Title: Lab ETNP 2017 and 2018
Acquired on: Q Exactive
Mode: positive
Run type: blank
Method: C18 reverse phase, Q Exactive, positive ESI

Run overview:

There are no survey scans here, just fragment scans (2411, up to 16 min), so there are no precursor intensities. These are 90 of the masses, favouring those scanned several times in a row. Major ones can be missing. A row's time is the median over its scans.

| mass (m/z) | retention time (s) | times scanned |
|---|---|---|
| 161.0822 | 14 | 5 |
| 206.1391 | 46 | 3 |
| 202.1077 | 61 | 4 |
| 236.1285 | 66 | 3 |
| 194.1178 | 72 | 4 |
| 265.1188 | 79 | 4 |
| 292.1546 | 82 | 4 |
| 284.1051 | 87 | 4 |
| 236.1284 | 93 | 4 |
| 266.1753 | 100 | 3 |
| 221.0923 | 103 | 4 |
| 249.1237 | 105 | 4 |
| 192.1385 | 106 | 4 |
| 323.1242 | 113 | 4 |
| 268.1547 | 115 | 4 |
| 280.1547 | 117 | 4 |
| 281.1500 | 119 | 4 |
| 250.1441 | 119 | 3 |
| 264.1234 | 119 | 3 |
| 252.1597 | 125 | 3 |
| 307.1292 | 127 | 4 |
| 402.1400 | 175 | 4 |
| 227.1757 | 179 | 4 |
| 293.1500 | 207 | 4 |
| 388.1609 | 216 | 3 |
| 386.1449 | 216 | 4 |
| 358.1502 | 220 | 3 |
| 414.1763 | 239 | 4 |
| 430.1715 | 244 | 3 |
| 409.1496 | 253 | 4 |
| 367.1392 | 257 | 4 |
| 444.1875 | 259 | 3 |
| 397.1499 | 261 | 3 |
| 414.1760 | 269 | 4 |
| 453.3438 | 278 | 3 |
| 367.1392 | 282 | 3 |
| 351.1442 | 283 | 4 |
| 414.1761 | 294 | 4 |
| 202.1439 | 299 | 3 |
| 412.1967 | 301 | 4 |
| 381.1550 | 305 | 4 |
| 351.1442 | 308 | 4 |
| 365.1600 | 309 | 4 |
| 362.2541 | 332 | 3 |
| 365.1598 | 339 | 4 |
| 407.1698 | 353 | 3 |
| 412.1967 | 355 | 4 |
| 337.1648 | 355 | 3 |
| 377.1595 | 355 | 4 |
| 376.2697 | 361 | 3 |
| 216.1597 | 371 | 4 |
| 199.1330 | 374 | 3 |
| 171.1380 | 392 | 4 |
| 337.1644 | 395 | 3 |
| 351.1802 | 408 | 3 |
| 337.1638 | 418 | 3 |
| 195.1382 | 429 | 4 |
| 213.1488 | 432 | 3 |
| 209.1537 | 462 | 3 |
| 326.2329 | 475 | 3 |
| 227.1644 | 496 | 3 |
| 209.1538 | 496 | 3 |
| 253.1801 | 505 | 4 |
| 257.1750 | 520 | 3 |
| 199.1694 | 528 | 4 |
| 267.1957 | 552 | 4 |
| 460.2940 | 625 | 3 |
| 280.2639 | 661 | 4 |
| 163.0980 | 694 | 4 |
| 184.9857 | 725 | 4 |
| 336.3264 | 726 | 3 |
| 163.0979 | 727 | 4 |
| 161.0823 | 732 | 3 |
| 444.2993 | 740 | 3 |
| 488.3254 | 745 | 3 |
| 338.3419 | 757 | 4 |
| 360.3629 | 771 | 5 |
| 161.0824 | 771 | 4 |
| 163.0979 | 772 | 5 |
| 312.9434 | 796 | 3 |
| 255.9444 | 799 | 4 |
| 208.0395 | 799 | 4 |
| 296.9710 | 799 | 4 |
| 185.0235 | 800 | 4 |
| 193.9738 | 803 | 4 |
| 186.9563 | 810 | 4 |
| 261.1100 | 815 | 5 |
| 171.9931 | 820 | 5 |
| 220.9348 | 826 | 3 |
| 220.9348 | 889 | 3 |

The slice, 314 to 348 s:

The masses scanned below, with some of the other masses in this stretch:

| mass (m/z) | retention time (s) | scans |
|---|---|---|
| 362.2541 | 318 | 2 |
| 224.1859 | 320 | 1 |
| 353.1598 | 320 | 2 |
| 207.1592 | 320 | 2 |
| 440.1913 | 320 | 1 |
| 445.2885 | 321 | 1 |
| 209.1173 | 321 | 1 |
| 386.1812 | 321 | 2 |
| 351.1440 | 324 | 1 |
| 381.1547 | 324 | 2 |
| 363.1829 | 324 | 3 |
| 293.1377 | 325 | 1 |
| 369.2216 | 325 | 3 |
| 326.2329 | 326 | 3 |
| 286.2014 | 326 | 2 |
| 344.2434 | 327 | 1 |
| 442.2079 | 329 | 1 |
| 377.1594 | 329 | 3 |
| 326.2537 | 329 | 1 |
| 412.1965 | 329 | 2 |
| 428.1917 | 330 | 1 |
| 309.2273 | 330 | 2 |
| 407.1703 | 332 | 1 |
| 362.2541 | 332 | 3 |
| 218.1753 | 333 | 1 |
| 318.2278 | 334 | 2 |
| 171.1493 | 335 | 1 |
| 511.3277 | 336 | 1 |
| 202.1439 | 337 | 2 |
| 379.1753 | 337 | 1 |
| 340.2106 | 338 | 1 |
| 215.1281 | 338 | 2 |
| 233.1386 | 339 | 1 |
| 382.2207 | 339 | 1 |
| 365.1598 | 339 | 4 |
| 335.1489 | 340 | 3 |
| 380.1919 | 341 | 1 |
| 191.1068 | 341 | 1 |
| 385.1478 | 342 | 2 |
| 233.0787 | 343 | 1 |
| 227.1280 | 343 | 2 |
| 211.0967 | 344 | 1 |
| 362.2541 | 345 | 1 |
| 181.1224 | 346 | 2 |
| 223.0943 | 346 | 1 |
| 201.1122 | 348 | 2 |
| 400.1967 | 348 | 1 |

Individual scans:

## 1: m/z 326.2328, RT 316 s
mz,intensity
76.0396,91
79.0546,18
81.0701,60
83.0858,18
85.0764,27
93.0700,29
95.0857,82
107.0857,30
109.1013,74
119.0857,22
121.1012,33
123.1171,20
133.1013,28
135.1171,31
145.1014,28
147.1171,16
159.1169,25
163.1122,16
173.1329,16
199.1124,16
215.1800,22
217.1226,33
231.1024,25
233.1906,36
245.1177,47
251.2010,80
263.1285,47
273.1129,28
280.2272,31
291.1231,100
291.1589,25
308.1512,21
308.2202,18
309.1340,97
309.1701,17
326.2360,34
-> Composition C18H32NO4+; not identified further. (p = 0.99). Likely class: Carboxylic acids and derivatives.
Assigned peaks: 76.0396 = C2H6NO2+; 79.0546 = C6H7+; 81.0701 = C6H9+; 83.0858 = C6H11+; 93.0700 = C7H9+; 95.0857 = C7H11+; 107.0857 = C8H11+; 109.1013 = C8H13+; 119.0857 = C9H11+; 121.1012 = C9H13+; 123.1171 = C9H15+; 133.1013 = C10H13+; 135.1171 = C10H15+; 145.1014 = C11H13+; 147.1171 = C11H15+; 159.1169 = C12H15+; 163.1122 = C11H15O+; 173.1329 = C13H17+; 215.1800 = C16H23+; 233.1906 = C16H25O+ (C2H7NO3 lost); 251.2010 = C16H27O2+ (C2H5NO2 lost); 280.2272 = C17H30NO2+ (CH2O2 lost); 326.2360 = precursor

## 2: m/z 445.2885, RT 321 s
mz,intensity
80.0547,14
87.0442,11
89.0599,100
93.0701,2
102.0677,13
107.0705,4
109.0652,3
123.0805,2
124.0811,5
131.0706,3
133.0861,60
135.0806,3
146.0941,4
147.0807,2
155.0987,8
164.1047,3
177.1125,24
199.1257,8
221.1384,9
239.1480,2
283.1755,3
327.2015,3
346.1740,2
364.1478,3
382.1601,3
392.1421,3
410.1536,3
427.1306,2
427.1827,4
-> Low-mass fragments fit 133.0861 C6H13O3+, 89.0599 C4H9O2+, 87.0442 C4H7O2+.

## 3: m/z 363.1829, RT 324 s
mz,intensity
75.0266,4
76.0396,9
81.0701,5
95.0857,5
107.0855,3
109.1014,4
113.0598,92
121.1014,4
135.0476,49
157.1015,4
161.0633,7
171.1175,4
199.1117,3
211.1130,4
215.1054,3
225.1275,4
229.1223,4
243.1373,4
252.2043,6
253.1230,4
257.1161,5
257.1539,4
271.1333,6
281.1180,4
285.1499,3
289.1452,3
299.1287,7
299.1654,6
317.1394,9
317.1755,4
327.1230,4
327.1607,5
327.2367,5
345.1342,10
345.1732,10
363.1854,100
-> Neutral losses: H2O to 345.1732. Low-mass fragments fit 113.0598 C6H9O2+, 95.0857 C7H11+, 81.0701 C6H9+, 76.0396 C2H6NO2+.

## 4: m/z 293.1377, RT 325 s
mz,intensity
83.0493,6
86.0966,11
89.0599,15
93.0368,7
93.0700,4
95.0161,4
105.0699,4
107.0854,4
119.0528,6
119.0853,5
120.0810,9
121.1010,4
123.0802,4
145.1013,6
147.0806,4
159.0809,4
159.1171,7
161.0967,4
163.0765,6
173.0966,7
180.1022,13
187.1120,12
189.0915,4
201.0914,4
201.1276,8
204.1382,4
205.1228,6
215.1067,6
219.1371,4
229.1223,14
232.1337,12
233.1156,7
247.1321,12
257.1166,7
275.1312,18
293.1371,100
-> Neutral losses: 2 H2O to 257.1166, CH2O2 to 247.1321, C2H4O2 to 233.1156, CH2O2 + H2O to 229.1223. Low-mass fragments fit 159.1171 C12H15+, 145.1013 C11H13+, 123.0802 C8H11O+, 121.1010 C9H13+, 120.0810 C8H10N+, 119.0853 C9H11+, 107.0854 C8H11+, 105.0699 C8H9+, 93.0700 C7H9+, 89.0599 C4H9O2+, 86.0966 C5H12N+, 83.0493 C5H7O+.

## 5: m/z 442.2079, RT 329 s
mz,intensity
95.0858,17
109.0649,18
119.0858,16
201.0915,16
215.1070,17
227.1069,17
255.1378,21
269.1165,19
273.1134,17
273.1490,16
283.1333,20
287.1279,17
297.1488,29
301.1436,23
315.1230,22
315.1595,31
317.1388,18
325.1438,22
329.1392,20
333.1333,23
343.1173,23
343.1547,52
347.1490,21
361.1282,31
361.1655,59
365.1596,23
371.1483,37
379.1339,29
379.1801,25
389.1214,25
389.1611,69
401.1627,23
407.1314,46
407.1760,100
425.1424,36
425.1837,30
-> Likely formula C21H28O9 ([M+NH4]+, ion C21H32NO9+). (p = 0.95).
Assigned peaks: 95.0858 = C7H11+; 109.0649 = C7H9O+; 119.0858 = C9H11+; 201.0915 = C13H13O2+; 215.1070 = C14H15O2+; 227.1069 = C15H15O2+; 273.1490 = C17H21O3+; 283.1333 = C18H19O3+; 297.1488 = C19H21O3+; 301.1436 = C18H21O4+; 315.1230 = C18H19O5+; 315.1595 = C19H23O4+; 317.1388 = C18H21O5+; 325.1438 = C20H21O4+; 329.1392 = C19H21O5+; 333.1333 = C18H21O6+; 343.1173 = C19H19O6+; 343.1547 = C20H23O5+; 347.1490 = C19H23O6+; 361.1282 = C19H21O7+; 361.1655 = C20H25O6+; 365.1596 = C19H25O7+ (C2H7NO2 lost); 389.1611 = C21H25O7+ (2 H2O + NH3 lost)

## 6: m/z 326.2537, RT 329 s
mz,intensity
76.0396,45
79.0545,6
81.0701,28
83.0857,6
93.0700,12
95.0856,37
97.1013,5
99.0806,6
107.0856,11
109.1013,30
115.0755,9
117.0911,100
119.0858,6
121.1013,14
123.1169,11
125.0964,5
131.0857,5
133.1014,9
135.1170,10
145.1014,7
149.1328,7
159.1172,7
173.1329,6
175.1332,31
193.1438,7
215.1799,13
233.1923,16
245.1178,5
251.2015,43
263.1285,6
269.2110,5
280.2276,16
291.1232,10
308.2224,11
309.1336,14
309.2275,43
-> Composition C15H36NO6+; not identified further. (p = 0.94). Likely class: Organooxygen compounds. This scan alone may not settle the call.
Assigned peaks: 79.0545 = C6H7+; 81.0701 = C6H9+; 83.0857 = C6H11+; 93.0700 = C7H9+; 95.0856 = C7H11+; 97.1013 = C7H13+; 99.0806 = C6H11O+; 107.0856 = C8H11+; 109.1013 = C8H13+; 115.0755 = C6H11O2+; 117.0911 = C6H13O2+; 119.0858 = C9H11+; 121.1013 = C9H13+; 123.1169 = C9H15+; 125.0964 = C8H13O+; 131.0857 = C10H11+; 133.1014 = C10H13+; 135.1170 = C10H15+; 145.1014 = C11H13+; 149.1328 = C11H17+; 159.1172 = C12H15+; 173.1329 = C13H17+; 175.1332 = C9H19O3+; 193.1438 = C9H21O4+; 309.2275 = C15H33O6+ (NH3 lost)

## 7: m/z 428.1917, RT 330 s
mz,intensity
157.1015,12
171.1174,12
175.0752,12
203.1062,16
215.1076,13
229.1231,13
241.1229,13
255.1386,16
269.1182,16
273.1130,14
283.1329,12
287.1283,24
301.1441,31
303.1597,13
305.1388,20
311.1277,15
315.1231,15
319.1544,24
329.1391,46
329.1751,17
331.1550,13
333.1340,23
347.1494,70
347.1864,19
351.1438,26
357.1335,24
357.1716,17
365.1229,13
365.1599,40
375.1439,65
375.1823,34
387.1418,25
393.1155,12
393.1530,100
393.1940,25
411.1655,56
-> Likely formula C20H26O9 ([M+NH4]+, ion C20H30NO9+). (p = 0.96).
Assigned peaks: 157.1015 = C12H13+; 171.1174 = C13H15+; 175.0752 = C11H11O2+; 203.1062 = C13H15O2+; 215.1076 = C14H15O2+; 229.1231 = C15H17O2+; 255.1386 = C17H19O2+; 269.1182 = C17H17O3+; 283.1329 = C18H19O3+; 287.1283 = C17H19O4+; 301.1441 = C18H21O4+; 303.1597 = C18H23O4+; 305.1388 = C17H21O5+; 311.1277 = C19H19O4+; 315.1231 = C18H19O5+; 319.1544 = C18H23O5+; 329.1391 = C19H21O5+; 331.1550 = C19H23O5+; 333.1340 = C18H21O6+; 347.1494 = C19H23O6+; 351.1438 = C18H23O7+ (C2H7NO2 lost); 357.1335 = C20H21O6+; 365.1229 = C18H21O8+; 365.1599 = C19H25O7+ (CH5NO2 lost); 375.1439 = C20H23O7+ (2 H2O + NH3 lost); 411.1655 = C20H27O9+ (NH3 lost)

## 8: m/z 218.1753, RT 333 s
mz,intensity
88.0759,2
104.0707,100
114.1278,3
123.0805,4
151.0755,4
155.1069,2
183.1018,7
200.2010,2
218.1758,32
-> Composition C11H24NO3+; not identified further. (p = 0.99).
Assigned peaks: 104.0707 = C4H10NO2+; 123.0805 = C8H11O+; 218.1758 = precursor

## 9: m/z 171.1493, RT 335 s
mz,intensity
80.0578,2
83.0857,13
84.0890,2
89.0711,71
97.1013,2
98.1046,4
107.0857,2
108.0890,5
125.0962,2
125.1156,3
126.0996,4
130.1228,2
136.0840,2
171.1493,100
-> Likely formula C9H18N2O ([M+H]+, ion C9H19N2O+). (p = 0.89).
Assigned peaks: 83.0857 = C6H11+ (C3H8N2O lost); 89.0711 = C3H9N2O+ (C6H10 lost); 171.1493 = precursor
Structure candidates for C9H18N2O [M+H]+, most likely first: 2-amino-N-cyclohexylpropanamide, CC(N)C(=O)NC1CCCCC1, p=0.08; 2-(methylamino)-N-(1-methylcyclopentyl)acetamide, CNCC(=O)NC1(C)CCCC1, p=0.04; 1-Cyclohexyl-3-ethylurea, CCNC(=O)NC1CCCCC1, p=0.04; other, p=0.84

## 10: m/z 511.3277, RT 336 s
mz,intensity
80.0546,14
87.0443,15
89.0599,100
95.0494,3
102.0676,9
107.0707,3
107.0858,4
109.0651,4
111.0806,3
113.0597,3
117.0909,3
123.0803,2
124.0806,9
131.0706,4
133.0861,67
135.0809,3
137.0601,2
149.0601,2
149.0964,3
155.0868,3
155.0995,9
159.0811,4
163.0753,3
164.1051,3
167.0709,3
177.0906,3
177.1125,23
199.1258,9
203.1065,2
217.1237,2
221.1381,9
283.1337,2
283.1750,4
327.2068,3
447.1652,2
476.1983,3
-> Tentative formulas, best first: C28H47O8+ 0.51. Top candidate: [M+H]+ of C28H46O8. Under C28H47O8+: fragment formulas: 283.1750 C12H27O7+, 87.0443 C4H7O2+.

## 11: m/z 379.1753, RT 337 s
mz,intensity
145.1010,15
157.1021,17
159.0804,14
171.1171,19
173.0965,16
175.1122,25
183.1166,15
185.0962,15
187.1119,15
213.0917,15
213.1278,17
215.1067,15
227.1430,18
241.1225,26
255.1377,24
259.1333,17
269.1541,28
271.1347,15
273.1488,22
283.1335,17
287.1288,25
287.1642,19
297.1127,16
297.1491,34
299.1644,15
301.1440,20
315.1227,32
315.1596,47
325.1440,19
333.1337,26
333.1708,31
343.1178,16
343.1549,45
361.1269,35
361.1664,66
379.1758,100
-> Likely formula C20H26O7 ([M+H]+, ion C20H27O7+). (p = 0.92).
Assigned peaks: 145.1010 = C11H13+; 157.1021 = C12H13+; 159.0804 = C11H11O+; 171.1171 = C13H15+; 173.0965 = C12H13O+; 175.1122 = C12H15O+; 183.1166 = C14H15+; 185.0962 = C13H13O+; 187.1119 = C13H15O+; 213.0917 = C14H13O2+; 213.1278 = C15H17O+; 215.1067 = C14H15O2+; 227.1430 = C16H19O+; 241.1225 = C16H17O2+; 255.1377 = C17H19O2+; 259.1333 = C16H19O3+; 269.1541 = C18H21O2+; 273.1488 = C17H21O3+; 283.1335 = C18H19O3+; 287.1288 = C17H19O4+ (C3H8O3 lost); 287.1642 = C18H23O3+ (C2H4O4 lost); 297.1127 = C18H17O4+; 297.1491 = C19H21O3+; 299.1644 = C19H23O3+ (CH4O4 lost); 301.1440 = C18H21O4+ (C2H6O3 lost); 315.1227 = C18H19O5+; 315.1596 = C19H23O4+ (CH2O2 + H2O lost); 325.1440 = C20H21O4+ (3 H2O lost); 333.1337 = C18H21O6+ (C2H6O lost); 333.1708 = C19H25O5+ (CH2O2 lost); 343.1549 = C20H23O5+ (2 H2O lost); 379.1758 = precursor

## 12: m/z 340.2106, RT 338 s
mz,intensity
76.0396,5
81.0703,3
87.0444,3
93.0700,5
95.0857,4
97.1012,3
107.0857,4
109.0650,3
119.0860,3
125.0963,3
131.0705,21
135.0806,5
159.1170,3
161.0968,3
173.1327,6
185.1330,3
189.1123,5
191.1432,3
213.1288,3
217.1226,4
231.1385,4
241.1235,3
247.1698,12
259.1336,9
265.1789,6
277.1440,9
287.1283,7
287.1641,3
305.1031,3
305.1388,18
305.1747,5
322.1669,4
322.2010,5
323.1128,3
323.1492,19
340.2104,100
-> Likely formula C16H31NO5 ([M+Na]+, ion C16H31NNaO5+). Another ion of the same compound would help confirm this. (p = 0.89).
Assigned peaks: 76.0396 = C2H6NO2+; 81.0703 = C6H9+; 87.0444 = C4H7O2+; 93.0700 = C7H9+; 95.0857 = C7H11+; 97.1012 = C7H13+; 107.0857 = C8H11+; 109.0650 = C7H9O+; 119.0860 = C9H11+; 125.0963 = C8H13O+; 131.0705 = C6H11O3+; 135.0806 = C9H11O+; 159.1170 = C12H15+; 161.0968 = C11H13O+; 173.1327 = C13H17+; 185.1330 = C14H17+; 189.1123 = C9H17O4+; 191.1432 = C13H19O+; 217.1226 = C14H17O2+; 231.1385 = C15H19O2+; 247.1698 = C16H23O2+; 340.2104 = precursor

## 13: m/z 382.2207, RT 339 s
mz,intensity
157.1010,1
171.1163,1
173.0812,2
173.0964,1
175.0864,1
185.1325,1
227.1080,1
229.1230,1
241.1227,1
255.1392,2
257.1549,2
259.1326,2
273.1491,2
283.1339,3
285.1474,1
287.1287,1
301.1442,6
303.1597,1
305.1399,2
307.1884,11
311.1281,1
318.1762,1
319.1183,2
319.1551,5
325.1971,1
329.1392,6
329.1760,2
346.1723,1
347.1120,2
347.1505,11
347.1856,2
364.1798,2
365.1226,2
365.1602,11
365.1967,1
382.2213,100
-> Neutral losses: C2H5NO2 to 307.1884. Low-mass fragments fit 173.0812 C8H13O4+, 157.1010 C12H13+.

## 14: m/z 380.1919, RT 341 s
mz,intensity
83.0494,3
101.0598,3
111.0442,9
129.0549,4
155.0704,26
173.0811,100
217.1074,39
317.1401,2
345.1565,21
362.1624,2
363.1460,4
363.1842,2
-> Likely O=C(O)CCCCC(=O)OCCOCCOC(=O)CCCCC(=O)O (C16H26O9, [M+NH4]+). (p = 0.79). Likely class: Carboxylic acids and derivatives.
Assigned peaks: 111.0442 = C6H7O2+; 155.0704 = C8H11O3+; 173.0811 = C8H13O4+; 217.1074 = C10H17O5+
Structure candidates for C16H26O9 [M+NH4]+, most likely first: O=C(O)CCCCC(=O)OCCOCCOC(=O)CCCCC(=O)O, p=0.79; other, p=0.21

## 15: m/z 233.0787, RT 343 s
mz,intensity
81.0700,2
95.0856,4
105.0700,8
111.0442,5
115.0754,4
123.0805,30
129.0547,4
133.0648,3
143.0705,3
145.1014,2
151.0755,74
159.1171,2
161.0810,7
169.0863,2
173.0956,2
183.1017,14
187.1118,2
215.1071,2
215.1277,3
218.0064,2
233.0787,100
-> Ion formula probably C11H14NaO4+. (p = 0.50).
Assigned peaks: 95.0856 = C7H11+; 105.0700 = C8H9+; 111.0442 = C6H7O2+; 115.0754 = C6H11O2+; 123.0805 = C8H11O+; 129.0547 = C6H9O3+; 133.0648 = C9H9O+; 143.0705 = C7H11O3+ (C4H3NaO lost); 151.0755 = C9H11O2+ (C2H3NaO2 lost); 161.0810 = C7H13O4+ (C4HNa lost); 233.0787 = precursor

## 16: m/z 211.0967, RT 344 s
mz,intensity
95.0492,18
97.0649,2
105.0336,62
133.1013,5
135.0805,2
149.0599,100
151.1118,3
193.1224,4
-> Tentatively 2-(2-Hydroxyethoxy)ethyl benzoate, O=C(OCCOCCO)c1ccccc1 or a related isomer (C11H14O4, [M+H]+). (p = 0.51).
Assigned peaks: 95.0492 = C6H7O+; 105.0336 = C7H5O+; 133.1013 = C10H13+ (CH2O4 lost); 149.0599 = C9H9O2+ (C2H6O2 lost)
Structure candidates for C11H14O4 [M+H]+, most likely first: 2-(2-Hydroxyethoxy)ethyl benzoate, O=C(OCCOCCO)c1ccccc1, p=0.40; other, p=0.60

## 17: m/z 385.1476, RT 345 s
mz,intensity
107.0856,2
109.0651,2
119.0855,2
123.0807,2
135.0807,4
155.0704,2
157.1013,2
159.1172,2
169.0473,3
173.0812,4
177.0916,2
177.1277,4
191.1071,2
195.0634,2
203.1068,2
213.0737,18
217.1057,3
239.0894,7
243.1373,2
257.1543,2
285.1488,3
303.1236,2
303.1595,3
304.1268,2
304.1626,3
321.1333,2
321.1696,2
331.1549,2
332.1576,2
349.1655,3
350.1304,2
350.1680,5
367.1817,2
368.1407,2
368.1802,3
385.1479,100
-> Elutes with scan 14, and the two masses fit one molecule, C16H26O9, as [M+NH4]+ there and [M+Na]+ here. The ion is then C16H26NaO9+.
Assigned peaks: 107.0856 = C8H11+; 109.0651 = C7H9O+; 119.0855 = C9H11+; 123.0807 = C8H11O+; 135.0807 = C9H11O+; 155.0704 = C8H11O3+; 157.1013 = C12H13+; 159.1172 = C12H15+; 169.0473 = C6H10NaO4+; 173.0812 = C8H13O4+; 177.0916 = C11H13O2+; 177.1277 = C12H17O+; 191.1071 = C12H15O2+; 195.0634 = C8H12NaO4+; 203.1068 = C13H15O2+; 213.0737 = C8H14NaO5+; 217.1057 = C8H18NaO5+; 239.0894 = C10H16NaO5+; 385.1479 = precursor

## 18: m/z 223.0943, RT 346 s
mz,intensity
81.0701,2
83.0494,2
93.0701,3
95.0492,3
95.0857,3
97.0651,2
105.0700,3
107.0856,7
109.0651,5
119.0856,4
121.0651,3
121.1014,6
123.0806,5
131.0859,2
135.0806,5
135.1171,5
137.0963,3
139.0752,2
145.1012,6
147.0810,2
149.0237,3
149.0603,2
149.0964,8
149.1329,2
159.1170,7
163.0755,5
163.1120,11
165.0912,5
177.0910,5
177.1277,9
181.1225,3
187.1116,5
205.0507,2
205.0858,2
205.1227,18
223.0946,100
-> Ion formula probably C10H16NaO4+. (p = 0.59).
Assigned peaks: 81.0701 = C6H9+; 83.0494 = C5H7O+; 93.0701 = C7H9+; 95.0492 = C6H7O+; 95.0857 = C7H11+; 97.0651 = C6H9O+; 105.0700 = C8H9+; 107.0856 = C8H11+; 109.0651 = C7H9O+; 119.0856 = C9H11+; 121.0651 = C8H9O+; 121.1014 = C9H13+; 123.0806 = C8H11O+; 131.0859 = C10H11+; 135.0806 = C9H11O+; 137.0963 = C9H13O+ (CH3NaO3 lost); 139.0752 = C8H11O2+ (C2H5NaO2 lost); 147.0810 = C10H11O+; 149.0603 = C9H9O2+; 149.0964 = C10H13O+; 163.0755 = C10H11O2+; 165.0912 = C10H13O2+; 223.0946 = precursor

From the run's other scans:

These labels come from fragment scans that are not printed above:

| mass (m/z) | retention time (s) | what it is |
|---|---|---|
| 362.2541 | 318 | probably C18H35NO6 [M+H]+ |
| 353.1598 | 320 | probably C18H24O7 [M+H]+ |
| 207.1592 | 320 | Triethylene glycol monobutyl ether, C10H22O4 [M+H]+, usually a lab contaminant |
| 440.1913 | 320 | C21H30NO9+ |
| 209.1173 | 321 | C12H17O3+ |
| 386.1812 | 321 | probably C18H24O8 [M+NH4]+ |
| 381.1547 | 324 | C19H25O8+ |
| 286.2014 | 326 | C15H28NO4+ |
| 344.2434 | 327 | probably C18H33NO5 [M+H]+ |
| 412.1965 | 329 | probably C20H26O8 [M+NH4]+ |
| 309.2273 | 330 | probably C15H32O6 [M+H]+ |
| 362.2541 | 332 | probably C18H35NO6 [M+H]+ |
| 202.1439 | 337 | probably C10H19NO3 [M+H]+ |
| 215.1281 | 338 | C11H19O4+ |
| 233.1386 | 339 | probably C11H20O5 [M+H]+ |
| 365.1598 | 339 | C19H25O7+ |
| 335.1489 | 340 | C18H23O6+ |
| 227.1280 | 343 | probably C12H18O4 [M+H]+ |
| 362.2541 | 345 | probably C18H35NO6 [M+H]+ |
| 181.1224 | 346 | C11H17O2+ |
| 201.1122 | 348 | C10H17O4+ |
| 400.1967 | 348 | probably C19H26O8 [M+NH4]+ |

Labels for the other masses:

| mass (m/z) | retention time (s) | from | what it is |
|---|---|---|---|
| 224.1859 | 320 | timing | probably [M+NH4]+ of the molecule that gives 207.1592 (Triethylene glycol monobutyl ether), usually a lab contaminant |
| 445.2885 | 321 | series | likely a PEG-type polymer or detergent, one of a series 44.026 Da apart in neutral mass |
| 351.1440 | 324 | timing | probably [M+H-H2O]+ of the molecule that gives 386.1812 (C18H24O8) |
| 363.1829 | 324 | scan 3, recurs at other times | no label (perhaps background, or a peak's tail) |
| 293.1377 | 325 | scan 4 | no label |
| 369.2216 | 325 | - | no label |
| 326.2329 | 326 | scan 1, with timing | probably [M+H-H2O]+ of the molecule that gives 344.2434 (C18H33NO5) |
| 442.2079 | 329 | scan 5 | probably C21H28O9 [M+NH4]+ |
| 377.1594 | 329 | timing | probably [M+H-H2O]+ of the molecule that gives 412.1965 (C20H26O8) |
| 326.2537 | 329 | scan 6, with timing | probably [M+NH4]+ of the molecule that gives 309.2273 (C15H32O6) |
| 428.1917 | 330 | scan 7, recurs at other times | probably C20H26O9 [M+NH4]+ (perhaps background, or a peak's tail) |
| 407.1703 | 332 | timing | probably [M+H-H2O]+ of the molecule that gives 442.2079 (C21H28O9) |
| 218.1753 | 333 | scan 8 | C11H24NO3+ |
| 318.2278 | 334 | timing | probably [M+H]+ of the molecule that gives 340.2106 (C16H31NO5) |
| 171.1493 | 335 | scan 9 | probably C9H18N2O [M+H]+ |
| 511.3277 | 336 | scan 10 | no label |
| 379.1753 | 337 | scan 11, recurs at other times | probably C20H26O7 [M+H]+ (perhaps background, or a peak's tail) |
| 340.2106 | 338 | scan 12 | probably C16H31NO5 [M+Na]+ |
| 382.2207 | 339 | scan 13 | no label |
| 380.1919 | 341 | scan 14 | likely O=C(O)CCCCC(=O)OCCOCCOC(=O)CCCCC(=O)O, C16H26O9 [M+NH4]+, usually a lab contaminant |
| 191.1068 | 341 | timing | probably [M+H-2H2O]+ of the molecule that gives 227.1280 (C12H18O4) |
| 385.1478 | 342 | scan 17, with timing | probably [M+Na]+ of the molecule that gives 380.1919 (likely O=C(O)CCCCC(=O)OCCOCCOC(=O)CCCCC(=O)O), usually a lab contaminant |
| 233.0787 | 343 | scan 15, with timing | probably [M+Na]+ of the molecule that gives 211.0967 (tentatively 2-(2-Hydroxyethoxy)ethyl benzoate or an isomer), usually a lab contaminant |
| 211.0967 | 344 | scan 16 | tentatively 2-(2-Hydroxyethoxy)ethyl benzoate or an isomer, C11H14O4 [M+H]+, usually a lab contaminant |
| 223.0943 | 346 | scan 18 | tentatively C10H16NaO4+ |

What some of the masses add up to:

- At 320 s, 2 masses probably come from one molecule, Triethylene glycol monobutyl ether (C10H22O4), usually a lab contaminant: 207.1592 [M+H]+ and 224.1859 [M+NH4]+.
- At 321 s, 2 masses probably come from one molecule, C18H24O8: 386.1812 [M+NH4]+ and 351.1440 [M+H-H2O]+.
- At 327 s, 2 masses probably come from one molecule, C18H33NO5: 344.2434 [M+H]+ and 326.2329 [M+H-H2O]+.
- At 329 s, 2 masses probably come from one molecule, C21H28O9: 442.2079 [M+NH4]+ and 407.1703 [M+H-H2O]+.
- At 329 s, 2 masses probably come from one molecule, C20H26O8: 412.1965 [M+NH4]+ and 377.1594 [M+H-H2O]+.
- At 330 s, 2 masses probably come from one molecule, C15H32O6: 309.2273 [M+H]+ and 326.2537 [M+NH4]+.
- At 338 s, 2 masses probably come from one molecule, C16H31NO5: 340.2106 [M+Na]+ and 318.2278 [M+H]+.
- At 341 s, 2 masses probably come from one molecule, likely O=C(O)CCCCC(=O)OCCOCCOC(=O)CCCCC(=O)O (C16H26O9), usually a lab contaminant: 380.1919 [M+NH4]+ and 385.1478 [M+Na]+.
- At 343 s, 2 masses probably come from one molecule, C12H18O4: 227.1280 [M+H]+ and 191.1068 [M+H-2H2O]+.
- At 344 s, 2 masses probably come from one molecule, tentatively 2-(2-Hydroxyethoxy)ethyl benzoate or an isomer (C11H14O4), usually a lab contaminant: 211.0967 [M+H]+ and 233.0787 [M+Na]+.